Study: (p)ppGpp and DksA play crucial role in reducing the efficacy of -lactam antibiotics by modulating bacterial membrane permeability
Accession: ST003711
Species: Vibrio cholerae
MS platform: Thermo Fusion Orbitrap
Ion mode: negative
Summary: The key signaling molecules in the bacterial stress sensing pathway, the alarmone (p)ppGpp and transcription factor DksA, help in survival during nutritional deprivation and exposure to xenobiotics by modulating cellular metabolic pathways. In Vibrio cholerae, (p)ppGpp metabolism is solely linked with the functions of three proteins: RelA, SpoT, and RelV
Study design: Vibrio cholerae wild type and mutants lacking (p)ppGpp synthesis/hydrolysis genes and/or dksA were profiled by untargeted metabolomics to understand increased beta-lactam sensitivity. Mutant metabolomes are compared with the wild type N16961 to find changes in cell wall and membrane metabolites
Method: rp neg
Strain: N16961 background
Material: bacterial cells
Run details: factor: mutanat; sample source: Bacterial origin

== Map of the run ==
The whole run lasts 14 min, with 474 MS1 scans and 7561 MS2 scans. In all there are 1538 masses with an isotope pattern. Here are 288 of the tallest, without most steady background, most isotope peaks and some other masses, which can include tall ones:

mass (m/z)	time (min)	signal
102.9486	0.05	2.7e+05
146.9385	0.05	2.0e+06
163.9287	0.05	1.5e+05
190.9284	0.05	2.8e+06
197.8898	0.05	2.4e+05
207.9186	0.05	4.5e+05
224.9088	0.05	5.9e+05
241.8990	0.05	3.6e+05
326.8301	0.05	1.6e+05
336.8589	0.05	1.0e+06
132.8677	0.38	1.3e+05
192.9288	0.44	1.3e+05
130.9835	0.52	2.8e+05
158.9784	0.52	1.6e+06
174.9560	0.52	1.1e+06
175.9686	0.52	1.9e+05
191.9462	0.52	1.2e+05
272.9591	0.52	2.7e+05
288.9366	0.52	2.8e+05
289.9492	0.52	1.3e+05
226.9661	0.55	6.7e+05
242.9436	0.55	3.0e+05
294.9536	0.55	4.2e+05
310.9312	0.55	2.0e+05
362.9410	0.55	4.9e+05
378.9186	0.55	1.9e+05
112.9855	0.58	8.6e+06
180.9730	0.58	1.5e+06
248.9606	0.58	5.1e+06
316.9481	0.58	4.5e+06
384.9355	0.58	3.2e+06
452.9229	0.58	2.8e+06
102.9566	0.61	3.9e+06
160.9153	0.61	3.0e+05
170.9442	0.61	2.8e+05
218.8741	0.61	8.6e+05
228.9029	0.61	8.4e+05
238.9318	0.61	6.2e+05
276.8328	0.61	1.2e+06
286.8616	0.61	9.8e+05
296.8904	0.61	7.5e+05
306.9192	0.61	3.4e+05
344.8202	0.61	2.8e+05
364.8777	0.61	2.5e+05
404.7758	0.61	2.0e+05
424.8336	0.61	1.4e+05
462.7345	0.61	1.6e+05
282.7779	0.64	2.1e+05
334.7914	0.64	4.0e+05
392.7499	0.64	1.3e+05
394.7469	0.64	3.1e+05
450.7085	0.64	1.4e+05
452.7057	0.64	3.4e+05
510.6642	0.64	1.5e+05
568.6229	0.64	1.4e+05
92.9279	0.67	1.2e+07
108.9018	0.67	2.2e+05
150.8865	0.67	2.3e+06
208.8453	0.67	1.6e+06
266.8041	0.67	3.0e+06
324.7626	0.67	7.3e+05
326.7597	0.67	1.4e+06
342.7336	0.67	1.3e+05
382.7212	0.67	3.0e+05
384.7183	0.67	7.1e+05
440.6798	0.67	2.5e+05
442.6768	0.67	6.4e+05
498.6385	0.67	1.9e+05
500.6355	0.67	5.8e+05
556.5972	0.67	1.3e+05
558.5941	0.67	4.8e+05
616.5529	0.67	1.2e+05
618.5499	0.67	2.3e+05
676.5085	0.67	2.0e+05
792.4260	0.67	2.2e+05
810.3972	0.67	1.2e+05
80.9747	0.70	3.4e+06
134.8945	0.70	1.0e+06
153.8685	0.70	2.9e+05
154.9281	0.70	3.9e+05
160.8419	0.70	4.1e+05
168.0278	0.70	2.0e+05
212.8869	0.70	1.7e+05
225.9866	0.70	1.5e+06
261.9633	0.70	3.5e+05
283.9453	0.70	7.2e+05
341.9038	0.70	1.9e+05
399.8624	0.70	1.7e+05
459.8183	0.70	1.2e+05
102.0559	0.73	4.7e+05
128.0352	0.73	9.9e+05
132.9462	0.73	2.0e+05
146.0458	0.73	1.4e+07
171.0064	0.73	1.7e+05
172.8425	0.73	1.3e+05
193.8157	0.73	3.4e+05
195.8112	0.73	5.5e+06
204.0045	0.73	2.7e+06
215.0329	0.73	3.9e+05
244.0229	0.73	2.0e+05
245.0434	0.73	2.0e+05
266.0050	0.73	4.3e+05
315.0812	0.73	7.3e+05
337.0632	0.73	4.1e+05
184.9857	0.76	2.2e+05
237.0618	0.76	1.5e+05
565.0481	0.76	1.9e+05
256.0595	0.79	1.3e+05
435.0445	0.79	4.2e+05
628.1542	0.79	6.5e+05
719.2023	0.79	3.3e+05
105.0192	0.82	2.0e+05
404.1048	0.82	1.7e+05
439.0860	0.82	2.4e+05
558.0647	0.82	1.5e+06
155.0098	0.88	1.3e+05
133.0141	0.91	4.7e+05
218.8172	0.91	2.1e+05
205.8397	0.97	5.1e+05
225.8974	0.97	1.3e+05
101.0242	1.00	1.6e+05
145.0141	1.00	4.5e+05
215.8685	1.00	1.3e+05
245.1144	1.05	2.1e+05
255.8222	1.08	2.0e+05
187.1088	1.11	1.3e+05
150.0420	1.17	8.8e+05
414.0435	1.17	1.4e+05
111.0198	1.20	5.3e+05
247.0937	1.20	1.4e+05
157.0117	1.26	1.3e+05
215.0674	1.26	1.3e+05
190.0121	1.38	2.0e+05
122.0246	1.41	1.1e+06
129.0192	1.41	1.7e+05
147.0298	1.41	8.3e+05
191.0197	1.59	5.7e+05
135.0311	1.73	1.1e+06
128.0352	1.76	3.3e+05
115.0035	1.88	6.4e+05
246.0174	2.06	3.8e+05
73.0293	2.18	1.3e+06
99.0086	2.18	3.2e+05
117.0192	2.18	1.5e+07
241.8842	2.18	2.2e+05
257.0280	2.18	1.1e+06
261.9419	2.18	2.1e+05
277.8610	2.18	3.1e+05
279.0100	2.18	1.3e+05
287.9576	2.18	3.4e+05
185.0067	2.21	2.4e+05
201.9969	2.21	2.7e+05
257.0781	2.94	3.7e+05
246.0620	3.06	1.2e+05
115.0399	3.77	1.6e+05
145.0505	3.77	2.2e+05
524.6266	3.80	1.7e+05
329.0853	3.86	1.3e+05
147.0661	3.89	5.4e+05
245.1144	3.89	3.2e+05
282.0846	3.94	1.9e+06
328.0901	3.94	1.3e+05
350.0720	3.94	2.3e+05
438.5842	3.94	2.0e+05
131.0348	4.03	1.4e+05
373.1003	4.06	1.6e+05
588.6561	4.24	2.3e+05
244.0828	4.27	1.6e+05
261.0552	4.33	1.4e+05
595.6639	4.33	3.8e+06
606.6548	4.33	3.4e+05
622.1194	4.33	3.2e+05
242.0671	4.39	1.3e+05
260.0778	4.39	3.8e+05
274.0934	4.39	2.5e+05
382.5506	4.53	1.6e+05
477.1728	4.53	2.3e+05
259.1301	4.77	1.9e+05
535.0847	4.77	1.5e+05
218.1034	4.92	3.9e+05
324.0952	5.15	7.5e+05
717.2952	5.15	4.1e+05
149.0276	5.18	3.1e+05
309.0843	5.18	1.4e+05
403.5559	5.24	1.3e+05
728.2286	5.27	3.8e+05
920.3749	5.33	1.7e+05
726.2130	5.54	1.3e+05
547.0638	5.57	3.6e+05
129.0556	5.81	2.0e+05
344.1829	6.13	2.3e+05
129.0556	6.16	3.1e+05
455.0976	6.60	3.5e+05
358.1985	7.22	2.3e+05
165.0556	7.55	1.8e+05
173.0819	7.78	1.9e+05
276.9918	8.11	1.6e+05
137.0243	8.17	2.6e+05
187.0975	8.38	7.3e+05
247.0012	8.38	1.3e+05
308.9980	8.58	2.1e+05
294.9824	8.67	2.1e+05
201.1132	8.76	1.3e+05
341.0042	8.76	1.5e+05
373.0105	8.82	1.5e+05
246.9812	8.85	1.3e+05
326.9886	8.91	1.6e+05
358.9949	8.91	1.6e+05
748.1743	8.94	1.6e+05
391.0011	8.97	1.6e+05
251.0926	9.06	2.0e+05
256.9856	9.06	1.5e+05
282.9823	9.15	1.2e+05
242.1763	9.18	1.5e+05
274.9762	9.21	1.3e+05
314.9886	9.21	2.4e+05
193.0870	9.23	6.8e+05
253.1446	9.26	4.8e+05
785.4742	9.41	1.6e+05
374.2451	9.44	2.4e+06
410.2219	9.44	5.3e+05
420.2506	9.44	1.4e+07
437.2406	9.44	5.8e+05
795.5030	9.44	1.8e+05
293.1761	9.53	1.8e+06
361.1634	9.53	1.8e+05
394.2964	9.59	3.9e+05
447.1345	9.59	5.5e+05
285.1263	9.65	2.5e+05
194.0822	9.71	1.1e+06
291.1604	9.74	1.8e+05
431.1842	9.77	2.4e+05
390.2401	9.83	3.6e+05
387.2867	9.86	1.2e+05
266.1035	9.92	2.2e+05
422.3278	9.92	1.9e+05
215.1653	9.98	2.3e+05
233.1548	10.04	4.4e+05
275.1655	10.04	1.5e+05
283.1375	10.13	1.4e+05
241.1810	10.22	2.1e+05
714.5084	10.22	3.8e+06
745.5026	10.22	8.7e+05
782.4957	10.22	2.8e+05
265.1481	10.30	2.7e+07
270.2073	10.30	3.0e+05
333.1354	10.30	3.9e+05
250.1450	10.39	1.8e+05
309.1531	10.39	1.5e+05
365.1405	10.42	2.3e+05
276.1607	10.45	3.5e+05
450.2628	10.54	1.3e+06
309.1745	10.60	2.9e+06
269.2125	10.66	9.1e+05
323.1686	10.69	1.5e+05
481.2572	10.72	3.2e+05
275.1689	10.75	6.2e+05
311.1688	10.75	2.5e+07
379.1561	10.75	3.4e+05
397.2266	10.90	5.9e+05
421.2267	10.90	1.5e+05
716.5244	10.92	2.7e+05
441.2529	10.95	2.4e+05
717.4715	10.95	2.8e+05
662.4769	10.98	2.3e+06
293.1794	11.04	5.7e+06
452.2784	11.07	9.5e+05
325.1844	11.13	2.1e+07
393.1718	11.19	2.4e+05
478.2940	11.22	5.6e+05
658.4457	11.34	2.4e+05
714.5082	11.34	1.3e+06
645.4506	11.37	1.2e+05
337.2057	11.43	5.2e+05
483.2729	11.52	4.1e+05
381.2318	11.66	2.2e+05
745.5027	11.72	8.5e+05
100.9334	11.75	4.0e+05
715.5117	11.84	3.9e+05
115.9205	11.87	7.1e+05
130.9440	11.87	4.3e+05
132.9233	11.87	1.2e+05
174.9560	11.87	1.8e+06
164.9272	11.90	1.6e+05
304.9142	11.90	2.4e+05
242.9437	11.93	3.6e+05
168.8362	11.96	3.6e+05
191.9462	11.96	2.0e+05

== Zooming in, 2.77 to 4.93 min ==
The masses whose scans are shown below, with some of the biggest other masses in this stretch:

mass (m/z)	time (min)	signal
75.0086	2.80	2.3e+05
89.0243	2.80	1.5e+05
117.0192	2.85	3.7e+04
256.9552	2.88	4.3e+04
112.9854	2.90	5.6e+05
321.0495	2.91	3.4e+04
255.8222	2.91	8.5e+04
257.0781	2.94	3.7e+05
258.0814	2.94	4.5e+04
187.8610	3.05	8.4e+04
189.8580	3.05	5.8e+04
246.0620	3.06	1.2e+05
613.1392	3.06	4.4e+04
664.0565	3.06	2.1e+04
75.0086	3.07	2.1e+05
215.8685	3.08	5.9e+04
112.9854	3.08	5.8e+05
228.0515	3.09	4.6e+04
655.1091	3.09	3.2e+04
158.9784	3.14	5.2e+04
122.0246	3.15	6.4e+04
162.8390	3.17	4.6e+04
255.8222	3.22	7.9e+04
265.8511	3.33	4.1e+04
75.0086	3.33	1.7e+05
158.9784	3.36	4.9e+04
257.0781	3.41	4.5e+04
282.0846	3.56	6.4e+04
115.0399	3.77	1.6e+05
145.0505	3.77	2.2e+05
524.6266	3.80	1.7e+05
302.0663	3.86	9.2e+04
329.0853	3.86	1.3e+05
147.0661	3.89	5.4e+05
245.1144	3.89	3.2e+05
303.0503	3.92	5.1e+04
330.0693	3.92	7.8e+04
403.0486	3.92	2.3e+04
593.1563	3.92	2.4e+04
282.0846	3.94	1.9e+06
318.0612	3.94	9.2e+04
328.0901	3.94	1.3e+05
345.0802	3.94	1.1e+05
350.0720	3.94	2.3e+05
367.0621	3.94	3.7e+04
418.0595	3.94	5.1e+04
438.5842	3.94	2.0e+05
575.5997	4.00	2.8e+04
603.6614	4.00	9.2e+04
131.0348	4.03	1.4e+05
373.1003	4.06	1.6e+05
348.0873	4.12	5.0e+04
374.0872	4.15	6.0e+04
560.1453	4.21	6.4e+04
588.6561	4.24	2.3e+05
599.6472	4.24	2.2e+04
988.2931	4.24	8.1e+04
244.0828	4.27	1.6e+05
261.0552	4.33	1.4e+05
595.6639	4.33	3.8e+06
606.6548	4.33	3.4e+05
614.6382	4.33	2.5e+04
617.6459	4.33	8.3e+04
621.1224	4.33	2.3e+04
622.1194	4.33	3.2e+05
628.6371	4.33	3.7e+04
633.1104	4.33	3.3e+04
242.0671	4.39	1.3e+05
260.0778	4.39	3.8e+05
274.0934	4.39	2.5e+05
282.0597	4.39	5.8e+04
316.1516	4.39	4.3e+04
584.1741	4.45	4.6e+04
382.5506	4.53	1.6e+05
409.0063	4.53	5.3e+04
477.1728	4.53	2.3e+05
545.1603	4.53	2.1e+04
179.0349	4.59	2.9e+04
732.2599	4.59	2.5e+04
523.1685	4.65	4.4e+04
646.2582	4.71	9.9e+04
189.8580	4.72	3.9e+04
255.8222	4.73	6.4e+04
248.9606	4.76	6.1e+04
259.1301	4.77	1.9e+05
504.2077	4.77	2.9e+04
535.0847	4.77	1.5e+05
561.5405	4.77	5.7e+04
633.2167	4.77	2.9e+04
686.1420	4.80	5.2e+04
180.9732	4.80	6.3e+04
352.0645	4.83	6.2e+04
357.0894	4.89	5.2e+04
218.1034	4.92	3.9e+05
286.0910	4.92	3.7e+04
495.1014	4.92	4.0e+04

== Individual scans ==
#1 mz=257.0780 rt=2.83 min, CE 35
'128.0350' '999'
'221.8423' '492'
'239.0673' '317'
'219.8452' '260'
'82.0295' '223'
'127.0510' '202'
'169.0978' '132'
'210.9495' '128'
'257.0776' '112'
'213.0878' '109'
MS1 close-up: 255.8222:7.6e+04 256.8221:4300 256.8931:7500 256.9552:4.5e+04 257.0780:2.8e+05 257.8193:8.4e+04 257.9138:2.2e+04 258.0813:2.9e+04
Ion formula C10H13N2O6-; adduct and structure open. Estimated probability 1.00.
Fragment ions: 82.0295 C4H4NO- (loss of C6H9NO5) | 127.0510 C5H7N2O2- (loss of C5H6O4) | 128.0350 C5H6NO3- (loss of C5H7NO3) | 169.0978 C8H13N2O2- (loss of C2O4) | 213.0878 C9H13N2O4- (loss of CO2) | 239.0673 C10H11N2O5- (loss of H2O) | 257.0776 C10H13N2O6- precursor

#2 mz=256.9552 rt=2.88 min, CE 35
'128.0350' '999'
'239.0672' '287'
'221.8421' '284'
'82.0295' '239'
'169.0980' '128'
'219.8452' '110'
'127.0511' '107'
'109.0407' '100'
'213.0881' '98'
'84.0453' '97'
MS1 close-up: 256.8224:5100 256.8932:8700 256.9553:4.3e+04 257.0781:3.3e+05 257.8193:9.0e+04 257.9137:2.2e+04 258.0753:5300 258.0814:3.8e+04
Reads as inorganic or metal-containing ion. This scan alone may not settle the call. Estimated probability 0.78. The spectrum may be mixed.

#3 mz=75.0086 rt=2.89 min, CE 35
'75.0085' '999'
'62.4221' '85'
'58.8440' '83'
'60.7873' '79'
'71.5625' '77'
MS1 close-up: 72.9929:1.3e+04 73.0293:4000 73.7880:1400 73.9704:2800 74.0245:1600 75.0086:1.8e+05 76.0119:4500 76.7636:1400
Ion formula probably C2H3O3-. This scan alone may not settle the call.

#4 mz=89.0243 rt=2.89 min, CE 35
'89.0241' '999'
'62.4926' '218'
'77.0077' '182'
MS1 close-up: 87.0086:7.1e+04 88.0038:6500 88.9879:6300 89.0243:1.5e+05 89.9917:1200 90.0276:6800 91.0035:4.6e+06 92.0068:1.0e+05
Ion formula C3H5O3-; adduct and structure open. Possibly formed in the source.

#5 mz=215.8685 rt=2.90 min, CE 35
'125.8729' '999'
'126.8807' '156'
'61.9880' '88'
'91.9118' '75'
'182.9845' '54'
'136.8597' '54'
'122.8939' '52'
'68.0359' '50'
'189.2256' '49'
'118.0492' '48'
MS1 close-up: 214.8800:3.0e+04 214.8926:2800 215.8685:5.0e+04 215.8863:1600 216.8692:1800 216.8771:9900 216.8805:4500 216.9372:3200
Reads as inorganic or metal-containing ion. Estimated probability 0.80.

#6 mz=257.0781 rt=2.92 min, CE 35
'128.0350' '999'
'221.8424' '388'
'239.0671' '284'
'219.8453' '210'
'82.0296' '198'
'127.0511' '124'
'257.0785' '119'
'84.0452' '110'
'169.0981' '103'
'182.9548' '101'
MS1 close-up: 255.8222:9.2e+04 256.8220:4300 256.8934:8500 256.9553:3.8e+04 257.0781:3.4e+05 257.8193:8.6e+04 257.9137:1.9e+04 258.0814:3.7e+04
Ion formula C10H13N2O6-; adduct and structure open. Estimated probability 1.00.
Fragment ions: 82.0296 C4H4NO- (loss of C6H9NO5) | 84.0452 C4H6NO- (loss of C6H7NO5) | 127.0511 C5H7N2O2- (loss of C5H6O4) | 128.0350 C5H6NO3- (loss of C5H7NO3) | 169.0981 C8H13N2O2- (loss of C2O4) | 239.0671 C10H11N2O5- (loss of H2O) | 257.0785 C10H13N2O6- precursor

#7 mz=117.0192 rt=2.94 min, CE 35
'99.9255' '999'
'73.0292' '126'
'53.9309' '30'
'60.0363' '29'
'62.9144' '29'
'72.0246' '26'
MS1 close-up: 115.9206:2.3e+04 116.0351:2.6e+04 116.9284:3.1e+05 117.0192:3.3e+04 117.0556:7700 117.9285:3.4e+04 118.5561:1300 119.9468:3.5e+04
Ion formula probably C4H5O4-. This scan alone may not settle the call. Much of the strong signal is not assigned to this ion. The spectrum may be mixed.

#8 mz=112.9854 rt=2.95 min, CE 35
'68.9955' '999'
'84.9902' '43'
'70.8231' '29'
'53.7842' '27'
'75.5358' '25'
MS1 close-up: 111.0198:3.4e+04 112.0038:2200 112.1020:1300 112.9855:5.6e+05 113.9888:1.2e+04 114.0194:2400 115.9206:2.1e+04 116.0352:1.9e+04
Likely Trifluoroacetic acid, O=C(O)C(F)(F)F (C2HF3O2, [M-H]-). Estimated probability 0.81. Likely class: Carboxylic acids and derivatives.
Fragment ions: 68.9955 CF3- (loss of CO2) | 84.9902 CF3O- (loss of CO)
Candidates for C2HF3O2 [M-H]-, with the chance of each: Trifluoroacetic acid, O=C(O)C(F)(F)F: 0.81 | none of these: 0.19

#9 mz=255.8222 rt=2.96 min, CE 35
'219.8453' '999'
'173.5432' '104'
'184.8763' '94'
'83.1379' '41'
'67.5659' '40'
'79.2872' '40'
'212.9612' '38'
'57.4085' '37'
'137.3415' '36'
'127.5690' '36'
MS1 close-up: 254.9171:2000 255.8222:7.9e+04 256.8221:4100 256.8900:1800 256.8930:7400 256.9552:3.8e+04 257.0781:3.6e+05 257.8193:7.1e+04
Reads as inorganic or metal-containing ion. This scan alone may not settle the call. Estimated probability 0.78.

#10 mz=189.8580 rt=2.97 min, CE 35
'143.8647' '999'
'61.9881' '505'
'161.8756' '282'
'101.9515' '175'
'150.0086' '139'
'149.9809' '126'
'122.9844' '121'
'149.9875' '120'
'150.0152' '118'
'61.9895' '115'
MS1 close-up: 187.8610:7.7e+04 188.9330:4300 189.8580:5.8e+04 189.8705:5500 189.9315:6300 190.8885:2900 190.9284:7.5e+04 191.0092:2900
Reads as inorganic or metal-containing ion. Estimated probability 0.80.

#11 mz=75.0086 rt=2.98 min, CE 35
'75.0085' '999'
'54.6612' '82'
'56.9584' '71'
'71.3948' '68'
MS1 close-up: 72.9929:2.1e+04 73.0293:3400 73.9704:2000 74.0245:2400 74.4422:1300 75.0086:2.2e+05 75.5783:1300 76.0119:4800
Ion formula C2H3O3-; adduct and structure open. This scan alone may not settle the call.

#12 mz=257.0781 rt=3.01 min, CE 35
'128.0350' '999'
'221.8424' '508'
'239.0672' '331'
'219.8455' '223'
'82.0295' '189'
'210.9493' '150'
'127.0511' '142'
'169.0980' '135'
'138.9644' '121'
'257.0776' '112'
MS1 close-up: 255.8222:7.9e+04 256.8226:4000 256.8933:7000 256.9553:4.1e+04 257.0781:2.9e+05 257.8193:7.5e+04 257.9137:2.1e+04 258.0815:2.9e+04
Ion formula C10H13N2O6-; adduct and structure open. Estimated probability 1.00.
Fragment ions: 82.0295 C4H4NO- (loss of C6H9NO5) | 127.0511 C5H7N2O2- (loss of C5H6O4) | 128.0350 C5H6NO3- (loss of C5H7NO3) | 169.0980 C8H13N2O2- (loss of C2O4) | 239.0672 C10H11N2O5- (loss of H2O) | 257.0776 C10H13N2O6- precursor

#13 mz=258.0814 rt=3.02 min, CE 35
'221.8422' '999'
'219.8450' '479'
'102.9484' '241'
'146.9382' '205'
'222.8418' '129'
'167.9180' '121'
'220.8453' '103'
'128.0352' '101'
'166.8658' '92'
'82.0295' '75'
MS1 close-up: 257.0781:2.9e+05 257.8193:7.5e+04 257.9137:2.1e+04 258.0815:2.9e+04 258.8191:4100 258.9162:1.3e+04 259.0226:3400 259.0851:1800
Ion formula C10H13N2O6-; adduct and structure open. What was isolated is the M+1 isotope of that ion. The spectrum may be mixed.

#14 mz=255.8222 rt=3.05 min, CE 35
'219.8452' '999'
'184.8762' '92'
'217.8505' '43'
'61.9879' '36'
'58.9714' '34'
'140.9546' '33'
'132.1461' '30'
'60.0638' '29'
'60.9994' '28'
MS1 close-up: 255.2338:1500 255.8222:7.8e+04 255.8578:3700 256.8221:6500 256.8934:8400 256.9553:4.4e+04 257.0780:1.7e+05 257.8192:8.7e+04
Reads as inorganic or metal-containing ion. Estimated probability 0.80.

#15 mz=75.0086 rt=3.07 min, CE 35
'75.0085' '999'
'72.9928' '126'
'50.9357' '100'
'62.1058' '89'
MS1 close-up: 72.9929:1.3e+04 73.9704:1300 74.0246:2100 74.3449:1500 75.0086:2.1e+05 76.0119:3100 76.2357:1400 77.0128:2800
Ion formula C2H3O3-; adduct and structure open. This scan alone may not settle the call.

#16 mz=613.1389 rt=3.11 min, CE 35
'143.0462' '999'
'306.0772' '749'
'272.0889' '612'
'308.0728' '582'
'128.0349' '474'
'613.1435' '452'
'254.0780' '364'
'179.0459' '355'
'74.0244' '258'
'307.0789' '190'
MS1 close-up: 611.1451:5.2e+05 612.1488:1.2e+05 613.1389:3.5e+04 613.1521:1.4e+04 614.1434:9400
Tentative formulas, best first: C20H30N4O16P-, score 0.15.

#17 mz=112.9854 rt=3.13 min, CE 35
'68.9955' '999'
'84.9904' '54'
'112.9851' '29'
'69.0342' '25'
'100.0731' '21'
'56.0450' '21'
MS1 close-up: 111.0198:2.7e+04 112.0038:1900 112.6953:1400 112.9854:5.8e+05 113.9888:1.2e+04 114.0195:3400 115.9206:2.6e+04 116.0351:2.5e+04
Likely Trifluoroacetic acid, O=C(O)C(F)(F)F (C2HF3O2, [M-H]-). Estimated probability 0.81.
Fragment ions: 68.9955 CF3- (loss of CO2) | 84.9904 CF3O- (loss of CO) | 112.9851 C2F3O2- precursor
Candidates for C2HF3O2 [M-H]-, with the chance of each: Trifluoroacetic acid, O=C(O)C(F)(F)F: 0.81 | none of these: 0.19

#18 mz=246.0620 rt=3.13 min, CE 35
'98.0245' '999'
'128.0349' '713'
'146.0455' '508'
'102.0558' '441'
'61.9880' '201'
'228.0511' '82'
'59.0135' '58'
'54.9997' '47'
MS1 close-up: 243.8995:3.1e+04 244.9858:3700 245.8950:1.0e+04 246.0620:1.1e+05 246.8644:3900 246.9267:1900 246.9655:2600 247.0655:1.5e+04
Ion formula C9H12NO7-; adduct and structure open. Estimated probability 1.00.
Fragment ions: 59.0135 C2H3O2- (loss of C7H9NO5) | 98.0245 C4H4NO2- (loss of C5H8O5) | 102.0558 C4H8NO2- (loss of C5H4O5) | 128.0349 C5H6NO3- (loss of C4H6O4) | 146.0455 C5H8NO4- (loss of C4H4O3) | 228.0511 C9H10NO6- (loss of H2O)

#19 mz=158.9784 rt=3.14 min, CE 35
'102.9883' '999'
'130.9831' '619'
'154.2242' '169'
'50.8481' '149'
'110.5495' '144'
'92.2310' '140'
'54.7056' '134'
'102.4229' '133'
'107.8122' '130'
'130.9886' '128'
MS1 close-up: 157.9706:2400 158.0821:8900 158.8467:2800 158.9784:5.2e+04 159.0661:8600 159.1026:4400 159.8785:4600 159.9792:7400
Reads as magnesium adduct ion (MgC3H3O6-). This scan alone may not settle the call. Estimated probability 0.84.

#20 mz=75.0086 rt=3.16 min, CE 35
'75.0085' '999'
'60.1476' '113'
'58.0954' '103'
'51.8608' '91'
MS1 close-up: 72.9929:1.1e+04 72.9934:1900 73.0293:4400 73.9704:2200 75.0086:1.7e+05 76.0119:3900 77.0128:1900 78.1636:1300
Ion formula C2H3O3-; adduct and structure open. This scan alone may not settle the call.

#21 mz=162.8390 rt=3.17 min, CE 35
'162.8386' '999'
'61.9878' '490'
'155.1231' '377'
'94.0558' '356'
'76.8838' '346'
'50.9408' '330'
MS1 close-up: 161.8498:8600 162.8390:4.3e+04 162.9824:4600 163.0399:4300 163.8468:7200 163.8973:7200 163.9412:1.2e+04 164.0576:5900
Reads as inorganic or metal-containing ion. Estimated probability 0.65.

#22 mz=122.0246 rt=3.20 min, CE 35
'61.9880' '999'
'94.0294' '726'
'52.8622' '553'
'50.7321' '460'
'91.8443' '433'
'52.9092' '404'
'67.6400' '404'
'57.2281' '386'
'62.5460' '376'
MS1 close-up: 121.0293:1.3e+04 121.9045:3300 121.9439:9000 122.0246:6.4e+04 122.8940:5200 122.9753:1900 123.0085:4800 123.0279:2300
Ion formula probably C6H4NO2-. This scan alone may not settle the call. Much of the strong signal is not assigned to this ion.

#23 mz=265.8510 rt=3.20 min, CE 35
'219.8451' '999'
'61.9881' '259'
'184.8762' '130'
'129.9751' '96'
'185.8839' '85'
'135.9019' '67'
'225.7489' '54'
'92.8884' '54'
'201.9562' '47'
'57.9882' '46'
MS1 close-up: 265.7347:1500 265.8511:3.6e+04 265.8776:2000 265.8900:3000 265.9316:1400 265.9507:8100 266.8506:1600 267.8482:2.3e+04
Reads as inorganic or metal-containing ion. Estimated probability 0.80.

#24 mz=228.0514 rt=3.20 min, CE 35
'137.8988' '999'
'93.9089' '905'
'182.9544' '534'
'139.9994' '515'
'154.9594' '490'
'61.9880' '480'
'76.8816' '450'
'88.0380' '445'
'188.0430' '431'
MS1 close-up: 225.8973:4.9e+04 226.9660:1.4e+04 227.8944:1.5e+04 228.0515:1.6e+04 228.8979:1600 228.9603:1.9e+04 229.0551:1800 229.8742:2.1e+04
Ion formula probably C9H10NO6-. This ion alone may not settle the call. Much of the strong signal is not assigned to this ion.

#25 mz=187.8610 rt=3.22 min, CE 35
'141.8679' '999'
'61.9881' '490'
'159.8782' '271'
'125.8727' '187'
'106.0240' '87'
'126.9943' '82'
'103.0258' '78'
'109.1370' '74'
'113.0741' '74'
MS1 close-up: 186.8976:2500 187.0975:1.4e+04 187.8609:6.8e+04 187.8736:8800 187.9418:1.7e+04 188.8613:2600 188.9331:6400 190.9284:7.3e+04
Reads as inorganic or metal-containing ion. Estimated probability 0.80.

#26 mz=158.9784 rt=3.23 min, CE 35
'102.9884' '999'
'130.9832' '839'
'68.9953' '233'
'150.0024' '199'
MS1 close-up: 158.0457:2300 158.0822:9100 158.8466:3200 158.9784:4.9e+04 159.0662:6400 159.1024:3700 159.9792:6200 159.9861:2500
Reads as magnesium adduct ion (MgC3H3O6-). This scan alone may not settle the call. Estimated probability 0.84.

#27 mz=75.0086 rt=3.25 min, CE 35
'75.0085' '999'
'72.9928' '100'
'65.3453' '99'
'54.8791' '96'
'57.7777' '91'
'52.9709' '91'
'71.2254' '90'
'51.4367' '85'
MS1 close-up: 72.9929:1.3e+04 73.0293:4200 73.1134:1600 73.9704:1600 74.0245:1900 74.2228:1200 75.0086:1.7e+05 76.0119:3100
Ion formula C2H3O3-; adduct and structure open. This scan alone may not settle the call.

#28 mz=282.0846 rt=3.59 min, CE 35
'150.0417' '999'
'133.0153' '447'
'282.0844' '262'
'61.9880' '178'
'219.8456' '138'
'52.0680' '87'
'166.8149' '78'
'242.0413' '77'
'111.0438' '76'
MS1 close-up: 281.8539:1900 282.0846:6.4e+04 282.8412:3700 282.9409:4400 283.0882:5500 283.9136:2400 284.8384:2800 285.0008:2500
Ion formula C10H12N5O5-; adduct and structure open. Estimated probability 0.99.
Fragment ions: 150.0417 C5H4N5O- (loss of C5H8O4) | 282.0844 C10H12N5O5- precursor

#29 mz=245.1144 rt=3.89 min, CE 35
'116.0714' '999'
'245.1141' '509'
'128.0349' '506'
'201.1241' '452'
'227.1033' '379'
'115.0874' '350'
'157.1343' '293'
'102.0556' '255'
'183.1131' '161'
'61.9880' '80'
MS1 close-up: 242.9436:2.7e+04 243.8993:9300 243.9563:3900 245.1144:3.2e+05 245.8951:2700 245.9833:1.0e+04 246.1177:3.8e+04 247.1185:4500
Putatively Val-Glu (C10H18N2O5, [M-H]-): CC(C)C(N)C(=O)NC(CCC(=O)O)C(=O)O.
Fragment ions: 102.0556 C4H8NO2- (loss of C6H9NO3) | 115.0874 C5H11N2O- (*NC(=O)C(N)C(C)C) | 116.0714 C5H10NO2- (loss of C5H7NO3) | 128.0349 C5H6NO3- (loss of C5H11NO2) | 157.1343 C8H17N2O- (loss of C2O4) | 183.1131 C9H15N2O2- (loss of CH2O3) | 201.1241 C9H17N2O3- (loss of CO2) | 227.1033 C10H15N2O4- (loss of H2O) | 245.1141 C10H17N2O5- precursor

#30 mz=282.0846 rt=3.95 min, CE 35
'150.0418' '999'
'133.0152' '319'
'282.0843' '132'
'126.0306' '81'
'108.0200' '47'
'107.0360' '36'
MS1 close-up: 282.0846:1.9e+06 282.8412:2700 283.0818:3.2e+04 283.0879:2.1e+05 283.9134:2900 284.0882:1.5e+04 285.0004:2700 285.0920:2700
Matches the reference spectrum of Guanosine. Formula C10H13N5O5, ion [M-H]-, structure Nc1nc(=O)c2ncn(C3OC(CO)C(O)C3O)c2[nH]1.
Fragment ions: 107.0360 C4H3N4- (loss of C6H9NO5) | 108.0200 C4H2N3O- (loss of C6H10N2O4) | 126.0306 C4H4N3O2- (loss of C6H8N2O3) | 150.0418 C5H4N5O- (*n1cnc2c(=O)nc(N)[nH]c21) | 282.0843 C10H12N5O5- precursor

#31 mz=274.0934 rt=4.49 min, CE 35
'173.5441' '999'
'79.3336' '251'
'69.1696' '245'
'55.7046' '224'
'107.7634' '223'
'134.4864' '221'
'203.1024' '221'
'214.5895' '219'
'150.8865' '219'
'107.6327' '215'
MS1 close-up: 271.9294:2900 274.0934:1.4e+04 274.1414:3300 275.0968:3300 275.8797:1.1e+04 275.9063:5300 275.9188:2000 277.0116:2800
Ion formula C11H16NO7-; adduct and structure open. This scan alone may not settle the call. Much of the strong signal is not assigned to this ion.

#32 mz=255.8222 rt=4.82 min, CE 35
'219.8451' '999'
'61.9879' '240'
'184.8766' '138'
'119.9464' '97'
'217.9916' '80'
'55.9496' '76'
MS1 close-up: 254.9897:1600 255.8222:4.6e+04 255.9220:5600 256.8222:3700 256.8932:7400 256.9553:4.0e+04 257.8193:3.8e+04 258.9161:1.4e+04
Reads as inorganic or metal-containing ion. This scan alone may not settle the call. Estimated probability 0.78.

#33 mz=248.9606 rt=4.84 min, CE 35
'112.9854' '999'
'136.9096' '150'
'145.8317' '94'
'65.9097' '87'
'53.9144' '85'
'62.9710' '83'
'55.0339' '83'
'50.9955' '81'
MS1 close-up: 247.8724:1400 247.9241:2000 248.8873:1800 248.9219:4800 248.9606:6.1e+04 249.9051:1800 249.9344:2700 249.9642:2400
Reads as inorganic or metal-containing ion. Estimated probability 0.65.

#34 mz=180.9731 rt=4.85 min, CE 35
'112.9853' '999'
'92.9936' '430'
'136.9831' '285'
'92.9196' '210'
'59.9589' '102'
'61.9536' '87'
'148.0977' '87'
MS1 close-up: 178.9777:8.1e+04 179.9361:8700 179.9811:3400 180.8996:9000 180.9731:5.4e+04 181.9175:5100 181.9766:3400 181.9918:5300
Reads as inorganic or metal-containing ion. Estimated probability 0.80.

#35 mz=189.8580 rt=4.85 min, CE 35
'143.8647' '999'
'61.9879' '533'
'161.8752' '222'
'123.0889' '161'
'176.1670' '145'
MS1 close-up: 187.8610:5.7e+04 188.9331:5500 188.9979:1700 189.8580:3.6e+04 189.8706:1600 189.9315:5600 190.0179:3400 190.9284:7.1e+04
Reads as inorganic or metal-containing ion. Estimated probability 0.65.

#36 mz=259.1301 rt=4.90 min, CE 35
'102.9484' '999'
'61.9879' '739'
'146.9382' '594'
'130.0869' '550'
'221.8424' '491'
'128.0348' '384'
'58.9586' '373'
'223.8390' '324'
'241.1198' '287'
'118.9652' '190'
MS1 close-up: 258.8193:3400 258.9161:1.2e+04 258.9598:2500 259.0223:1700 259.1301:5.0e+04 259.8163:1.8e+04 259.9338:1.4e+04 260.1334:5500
Ion formula C11H19N2O5-; adduct and structure open. Much of the strong signal is not assigned to this ion.

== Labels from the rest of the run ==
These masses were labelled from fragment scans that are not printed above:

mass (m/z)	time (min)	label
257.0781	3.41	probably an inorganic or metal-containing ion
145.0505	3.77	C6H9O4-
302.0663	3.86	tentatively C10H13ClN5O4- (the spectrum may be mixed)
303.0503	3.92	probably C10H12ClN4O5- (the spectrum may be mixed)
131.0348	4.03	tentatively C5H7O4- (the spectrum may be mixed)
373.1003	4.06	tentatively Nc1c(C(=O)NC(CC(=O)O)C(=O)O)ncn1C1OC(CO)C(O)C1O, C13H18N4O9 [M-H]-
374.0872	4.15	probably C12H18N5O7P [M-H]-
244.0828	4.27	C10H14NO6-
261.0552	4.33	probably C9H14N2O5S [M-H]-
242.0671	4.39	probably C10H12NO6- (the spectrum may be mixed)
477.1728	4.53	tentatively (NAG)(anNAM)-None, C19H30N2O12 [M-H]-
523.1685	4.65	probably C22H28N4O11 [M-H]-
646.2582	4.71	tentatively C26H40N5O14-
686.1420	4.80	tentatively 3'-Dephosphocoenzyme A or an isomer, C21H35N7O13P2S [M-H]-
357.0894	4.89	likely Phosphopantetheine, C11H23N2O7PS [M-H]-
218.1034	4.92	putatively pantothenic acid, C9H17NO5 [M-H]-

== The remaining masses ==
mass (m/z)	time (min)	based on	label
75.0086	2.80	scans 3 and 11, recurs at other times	tentatively C2H3O3- (perhaps background, or a peak's tail)
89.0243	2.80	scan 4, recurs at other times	probably C3H5O3- (perhaps background, or a peak's tail)
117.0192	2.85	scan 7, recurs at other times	tentatively C4H5O4- (the spectrum may be mixed) (perhaps background, or a peak's tail)
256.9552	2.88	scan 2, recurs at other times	probably an inorganic or metal-containing ion (perhaps background, or a peak's tail)
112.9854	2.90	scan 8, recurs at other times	likely Trifluoroacetic acid, C2HF3O2 [M-H]-, usually a lab contaminant (perhaps background, or a peak's tail)
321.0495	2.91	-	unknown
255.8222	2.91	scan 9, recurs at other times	probably an inorganic or metal-containing ion (perhaps background, or a peak's tail)
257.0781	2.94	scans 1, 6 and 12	C10H13N2O6-
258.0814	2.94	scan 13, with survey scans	probably an isotope peak of 257.0781
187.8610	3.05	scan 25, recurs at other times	probably an inorganic or metal-containing ion (perhaps background, or a peak's tail)
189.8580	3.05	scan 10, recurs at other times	probably an inorganic or metal-containing ion (perhaps background, or a peak's tail)
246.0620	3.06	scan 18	C9H12NO7-
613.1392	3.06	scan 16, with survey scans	probably an isotope peak of 611.1450
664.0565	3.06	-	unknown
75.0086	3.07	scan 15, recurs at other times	probably C2H3O3- (perhaps background, or a peak's tail)
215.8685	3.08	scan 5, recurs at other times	probably an inorganic or metal-containing ion (perhaps background, or a peak's tail)
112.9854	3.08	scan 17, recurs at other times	likely Trifluoroacetic acid, C2HF3O2 [M-H]-, usually a lab contaminant (perhaps background, or a peak's tail)
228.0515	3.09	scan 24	tentatively C9H10NO6- (the spectrum may be mixed)
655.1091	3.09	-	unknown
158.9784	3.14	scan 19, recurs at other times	probably a magnesium adduct ion (perhaps background, or a peak's tail)
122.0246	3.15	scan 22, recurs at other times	tentatively C6H4NO2- (the spectrum may be mixed) (perhaps background, or a peak's tail)
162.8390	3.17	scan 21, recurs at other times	probably an inorganic or metal-containing ion (perhaps background, or a peak's tail)
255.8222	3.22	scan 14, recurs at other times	probably an inorganic or metal-containing ion (perhaps background, or a peak's tail)
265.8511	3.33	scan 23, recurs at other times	probably an inorganic or metal-containing ion (perhaps background, or a peak's tail)
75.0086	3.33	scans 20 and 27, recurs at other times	probably C2H3O3- (perhaps background, or a peak's tail)
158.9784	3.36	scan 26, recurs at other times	probably a magnesium adduct ion (perhaps background, or a peak's tail)
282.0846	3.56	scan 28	C10H12N5O5-
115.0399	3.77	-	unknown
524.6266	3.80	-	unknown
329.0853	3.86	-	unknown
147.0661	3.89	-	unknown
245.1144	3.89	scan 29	putatively Val-Glu, C10H18N2O5 [M-H]-
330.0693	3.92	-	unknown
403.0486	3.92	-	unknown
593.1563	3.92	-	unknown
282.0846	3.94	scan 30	putatively Guanosine, C10H13N5O5 [M-H]-
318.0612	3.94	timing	probably [M+Cl]- of the molecule that gives 282.0846 (putatively Guanosine)
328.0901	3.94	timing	probably [M+HCOO]- of the molecule that gives 282.0846 (putatively Guanosine)
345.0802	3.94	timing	probably [M+NO3]- of the molecule that gives 282.0846 (putatively Guanosine)
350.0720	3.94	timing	probably [M-H+HCOONa]- of the molecule that gives 282.0846 (putatively Guanosine)
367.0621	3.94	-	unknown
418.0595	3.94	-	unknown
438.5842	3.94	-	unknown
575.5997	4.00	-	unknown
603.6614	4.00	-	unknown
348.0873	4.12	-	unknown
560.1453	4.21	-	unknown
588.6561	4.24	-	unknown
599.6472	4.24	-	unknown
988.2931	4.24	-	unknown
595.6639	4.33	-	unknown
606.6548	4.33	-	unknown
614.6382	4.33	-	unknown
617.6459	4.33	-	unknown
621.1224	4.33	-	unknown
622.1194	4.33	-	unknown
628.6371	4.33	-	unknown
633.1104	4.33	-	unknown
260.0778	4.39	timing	probably [M+HCOO]- of the molecule that gives 274.0934 (C9H13NO5)
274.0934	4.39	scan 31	probably C11H16NO7- (the spectrum may be mixed), which with 260.0778 and 282.0597 fits [M+CH3COO]- of C9H13NO5
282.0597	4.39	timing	probably [M-H+HCOONa]- of the molecule that gives 274.0934 (C9H13NO5)
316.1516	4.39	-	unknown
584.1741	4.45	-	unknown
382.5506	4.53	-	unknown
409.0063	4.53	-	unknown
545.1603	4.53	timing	probably [M-H+HCOONa]- of the molecule that gives 477.1728 (tentatively (NAG)(anNAM)-None)
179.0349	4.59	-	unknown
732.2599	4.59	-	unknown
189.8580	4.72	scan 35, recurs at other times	probably an inorganic or metal-containing ion (perhaps background, or a peak's tail)
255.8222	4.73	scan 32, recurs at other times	probably an inorganic or metal-containing ion (perhaps background, or a peak's tail)
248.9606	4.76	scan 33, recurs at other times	probably an inorganic or metal-containing ion (perhaps background, or a peak's tail)
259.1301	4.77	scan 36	probably C11H19N2O5- (the spectrum may be mixed)
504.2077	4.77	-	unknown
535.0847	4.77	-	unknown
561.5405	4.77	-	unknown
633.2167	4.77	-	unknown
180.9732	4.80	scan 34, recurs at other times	probably an inorganic or metal-containing ion (perhaps background, or a peak's tail)
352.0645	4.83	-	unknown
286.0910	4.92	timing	probably [M-H+HCOONa]- of the molecule that gives 218.1034 (putatively pantothenic acid)
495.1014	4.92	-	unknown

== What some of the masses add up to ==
- At 3.94 min, 5 masses probably come from one molecule, putatively Guanosine (C10H13N5O5): 282.0846 [M-H]-, 328.0901 [M+HCOO]-, 318.0612 [M+Cl]-, 345.0802 [M+NO3]- and 350.0720 [M-H+HCOONa]-.
- At 4.39 min, 3 masses probably come from one molecule, C9H13NO5: 274.0934 [M+CH3COO]-, 260.0778 [M+HCOO]- and 282.0597 [M-H+HCOONa]-.
- At 4.53 min, 2 masses probably come from one molecule, tentatively (NAG)(anNAM)-None (C19H30N2O12): 477.1728 [M-H]- and 545.1603 [M-H+HCOONa]-.
- At 4.92 min, 2 masses probably come from one molecule, putatively pantothenic acid (C9H17NO5): 218.1034 [M-H]- and 286.0910 [M-H+HCOONa]-.